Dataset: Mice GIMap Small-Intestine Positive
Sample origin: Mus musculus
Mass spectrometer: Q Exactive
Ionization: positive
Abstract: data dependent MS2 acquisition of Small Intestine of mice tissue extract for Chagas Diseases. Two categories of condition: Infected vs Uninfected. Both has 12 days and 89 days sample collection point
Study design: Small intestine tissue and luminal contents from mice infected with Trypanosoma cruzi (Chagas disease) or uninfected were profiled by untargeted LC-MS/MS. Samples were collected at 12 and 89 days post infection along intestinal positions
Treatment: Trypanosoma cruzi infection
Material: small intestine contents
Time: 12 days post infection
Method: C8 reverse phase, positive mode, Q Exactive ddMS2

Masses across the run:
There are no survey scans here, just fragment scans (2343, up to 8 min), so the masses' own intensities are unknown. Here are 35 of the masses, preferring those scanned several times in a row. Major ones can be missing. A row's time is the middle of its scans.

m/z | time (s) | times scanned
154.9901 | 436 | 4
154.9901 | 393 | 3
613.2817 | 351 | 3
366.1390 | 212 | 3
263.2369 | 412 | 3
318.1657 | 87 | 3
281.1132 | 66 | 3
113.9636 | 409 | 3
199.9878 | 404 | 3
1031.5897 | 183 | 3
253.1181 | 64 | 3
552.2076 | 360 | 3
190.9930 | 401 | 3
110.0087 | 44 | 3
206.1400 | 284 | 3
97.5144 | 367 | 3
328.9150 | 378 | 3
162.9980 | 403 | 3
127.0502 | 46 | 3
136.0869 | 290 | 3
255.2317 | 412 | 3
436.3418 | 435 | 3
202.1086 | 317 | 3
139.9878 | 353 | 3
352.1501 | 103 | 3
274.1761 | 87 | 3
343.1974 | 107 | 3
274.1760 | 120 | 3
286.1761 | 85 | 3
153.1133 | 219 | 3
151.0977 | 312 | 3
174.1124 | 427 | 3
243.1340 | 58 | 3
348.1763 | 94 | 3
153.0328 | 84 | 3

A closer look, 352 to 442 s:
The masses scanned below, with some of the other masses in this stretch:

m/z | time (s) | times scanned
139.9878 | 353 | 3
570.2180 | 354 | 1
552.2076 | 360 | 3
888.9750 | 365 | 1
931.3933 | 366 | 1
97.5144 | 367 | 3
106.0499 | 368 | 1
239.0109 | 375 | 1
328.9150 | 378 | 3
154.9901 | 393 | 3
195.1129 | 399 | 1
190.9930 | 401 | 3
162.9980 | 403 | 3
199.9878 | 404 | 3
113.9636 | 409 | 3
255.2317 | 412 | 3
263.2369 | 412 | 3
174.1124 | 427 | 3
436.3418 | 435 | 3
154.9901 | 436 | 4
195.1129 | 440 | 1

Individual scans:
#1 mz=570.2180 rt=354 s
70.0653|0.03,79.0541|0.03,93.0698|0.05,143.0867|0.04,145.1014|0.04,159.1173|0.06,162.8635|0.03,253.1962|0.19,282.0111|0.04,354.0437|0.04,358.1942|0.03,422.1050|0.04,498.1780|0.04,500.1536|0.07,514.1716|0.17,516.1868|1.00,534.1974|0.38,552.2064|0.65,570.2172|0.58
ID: Ion C26H27F3N9O3+; neutral C26H26F3N9O3, RDBE 17; structure open.
Annotated peaks: m/z 570.2172 C26H27F3N9O3+ precursor; m/z 552.2064 C26H25F3N9O2+; m/z 534.1974 C26H23F3N9O+; m/z 516.1868 C26H21F3N9+; m/z 143.0867 C8H12FO+; m/z 93.0698 C7H9+

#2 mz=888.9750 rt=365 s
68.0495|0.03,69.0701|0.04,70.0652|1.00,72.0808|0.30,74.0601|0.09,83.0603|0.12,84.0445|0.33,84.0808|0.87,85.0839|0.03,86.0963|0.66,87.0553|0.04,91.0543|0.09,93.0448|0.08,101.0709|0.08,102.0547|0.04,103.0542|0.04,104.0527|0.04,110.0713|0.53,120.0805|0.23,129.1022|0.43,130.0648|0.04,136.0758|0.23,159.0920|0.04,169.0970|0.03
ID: Small ions: 136.0758 C8H10NO+, 129.1022 C6H13N2O+, 120.0805 C8H10N+, 110.0713 C5H8N3+, 101.0709 C4H9N2O+, 93.0448 C5H5N2+, 91.0543 C7H7+, 86.0963 C5H12N+, 84.0808 C5H10N+, 84.0445 C4H6NO+, 83.0603 C4H7N2+, 74.0601 C3H8NO+, 72.0808 C4H10N+, 70.0652 C4H8N+. Possible markers: 136.0758 (tyrosine immonium), 120.0805 (phenylalanine immonium), 110.0713 (histidine immonium). Formula: undetermined. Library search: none.

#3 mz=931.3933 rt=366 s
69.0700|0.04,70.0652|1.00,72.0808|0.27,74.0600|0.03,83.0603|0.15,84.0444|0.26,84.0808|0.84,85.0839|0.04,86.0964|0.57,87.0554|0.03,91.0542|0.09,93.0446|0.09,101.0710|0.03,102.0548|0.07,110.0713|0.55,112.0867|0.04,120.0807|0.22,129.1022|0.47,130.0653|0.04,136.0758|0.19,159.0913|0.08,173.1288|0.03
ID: Small ions: 159.0913 C10H11N2+, 136.0758 C8H10NO+, 129.1022 C6H13N2O+, 120.0807 C8H10N+, 110.0713 C5H8N3+, 102.0548 C4H8NO2+, 93.0446 C5H5N2+, 91.0542 C7H7+, 86.0964 C5H12N+, 84.0808 C5H10N+, 84.0444 C4H6NO+, 83.0603 C4H7N2+, 72.0808 C4H10N+, 70.0652 C4H8N+. Possible markers: 136.0758 (tyrosine immonium), 120.0807 (phenylalanine immonium), 110.0713 (histidine immonium). Formula: undetermined. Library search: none.

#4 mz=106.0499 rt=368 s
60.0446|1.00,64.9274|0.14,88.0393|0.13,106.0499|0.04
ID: Likely formula C3H7NO3 ([M+H]+, ion C3H8NO3+). Estimated probability 0.99. Class: Carboxylic acids and derivatives.
Annotated peaks: m/z 106.0499 C3H8NO3+ precursor; m/z 88.0393 C3H6NO2+; m/z 60.0446 C2H6NO+
Structure candidates for C3H7NO3 [M+H]+, most likely first: SERINE, NC(CO)C(=O)O (0.50); other (0.50)

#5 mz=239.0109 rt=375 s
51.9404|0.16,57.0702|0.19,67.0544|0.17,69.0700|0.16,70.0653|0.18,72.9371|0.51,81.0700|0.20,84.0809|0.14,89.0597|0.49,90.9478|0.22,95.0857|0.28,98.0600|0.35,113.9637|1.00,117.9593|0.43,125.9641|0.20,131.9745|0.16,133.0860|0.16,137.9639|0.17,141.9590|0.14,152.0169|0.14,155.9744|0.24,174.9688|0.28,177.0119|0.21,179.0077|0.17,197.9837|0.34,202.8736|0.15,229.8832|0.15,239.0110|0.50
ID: Reads as iron adduct ion (FeC8H11N2O3+). Estimated probability 0.74.

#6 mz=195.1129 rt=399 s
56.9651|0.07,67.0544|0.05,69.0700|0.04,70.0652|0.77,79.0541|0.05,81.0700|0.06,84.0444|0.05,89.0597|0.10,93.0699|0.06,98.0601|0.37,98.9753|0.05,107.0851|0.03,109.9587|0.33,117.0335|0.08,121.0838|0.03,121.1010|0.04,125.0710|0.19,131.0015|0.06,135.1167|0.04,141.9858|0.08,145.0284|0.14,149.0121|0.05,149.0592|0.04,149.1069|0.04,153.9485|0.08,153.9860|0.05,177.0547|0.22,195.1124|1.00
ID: Composition C10H15N2O2+; not identified further. Estimated probability 0.94.
Annotated peaks: m/z 195.1124 C10H15N2O2+ precursor; m/z 149.1069 C9H13N2+; m/z 149.0592 C9H9O2+; m/z 125.0710 C6H9N2O+; m/z 121.1010 C9H13+; m/z 117.0335 C8H5O+; m/z 107.0851 C8H11+; m/z 98.0601 C5H8NO+; m/z 93.0699 C7H9+; m/z 84.0444 C4H6NO+; m/z 81.0700 C6H9+; m/z 79.0541 C6H7+; m/z 70.0652 C4H8N+; m/z 69.0700 C5H9+; m/z 67.0544 C5H7+
Structure candidates for C10H14N2O2 [M+H]+, most likely first: O=C1C2CCCN2C(=O)C2CCCN12 (0.36); other (0.64)

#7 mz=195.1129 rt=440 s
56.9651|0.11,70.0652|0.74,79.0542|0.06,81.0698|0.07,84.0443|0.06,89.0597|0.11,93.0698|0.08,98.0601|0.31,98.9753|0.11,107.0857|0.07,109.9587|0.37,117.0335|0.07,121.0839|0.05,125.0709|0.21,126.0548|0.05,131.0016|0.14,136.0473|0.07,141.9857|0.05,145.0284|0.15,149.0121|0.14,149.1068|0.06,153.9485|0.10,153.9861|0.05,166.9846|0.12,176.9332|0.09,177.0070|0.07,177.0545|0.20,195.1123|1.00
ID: Likely formula C10H14N2O2 ([M+H]+, ion C10H15N2O2+). Estimated probability 0.76.
Annotated peaks: m/z 195.1123 C10H15N2O2+ precursor; m/z 149.1068 C9H13N2+; m/z 126.0548 C6H8NO2+; m/z 125.0709 C6H9N2O+; m/z 117.0335 C8H5O+; m/z 107.0857 C8H11+; m/z 98.0601 C5H8NO+; m/z 93.0698 C7H9+; m/z 84.0443 C4H6NO+; m/z 81.0698 C6H9+; m/z 79.0542 C6H7+; m/z 70.0652 C4H8N+
Structure candidates for C10H14N2O2 [M+H]+, most likely first: O=C1C2CCCN2C(=O)C2CCCN12 (0.37); other (0.63)

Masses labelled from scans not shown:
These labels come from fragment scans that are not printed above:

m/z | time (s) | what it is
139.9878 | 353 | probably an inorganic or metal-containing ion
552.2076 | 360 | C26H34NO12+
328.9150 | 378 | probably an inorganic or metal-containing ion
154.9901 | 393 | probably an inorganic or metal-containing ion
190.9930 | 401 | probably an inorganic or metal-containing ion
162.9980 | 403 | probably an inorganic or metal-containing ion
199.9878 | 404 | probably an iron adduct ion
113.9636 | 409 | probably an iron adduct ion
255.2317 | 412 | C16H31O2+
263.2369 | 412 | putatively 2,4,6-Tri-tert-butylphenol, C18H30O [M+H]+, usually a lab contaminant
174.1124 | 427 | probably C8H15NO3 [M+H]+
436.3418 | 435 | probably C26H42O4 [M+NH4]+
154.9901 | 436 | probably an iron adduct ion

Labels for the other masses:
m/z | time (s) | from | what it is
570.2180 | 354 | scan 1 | C26H27F3N9O3+
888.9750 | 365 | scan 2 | unlabelled
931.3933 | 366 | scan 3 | unlabelled
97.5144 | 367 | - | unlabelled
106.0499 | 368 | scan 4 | probably C3H7NO3 [M+H]+
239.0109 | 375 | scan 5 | probably an iron adduct ion
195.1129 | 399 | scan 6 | C10H15N2O2+
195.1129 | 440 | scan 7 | probably C10H14N2O2 [M+H]+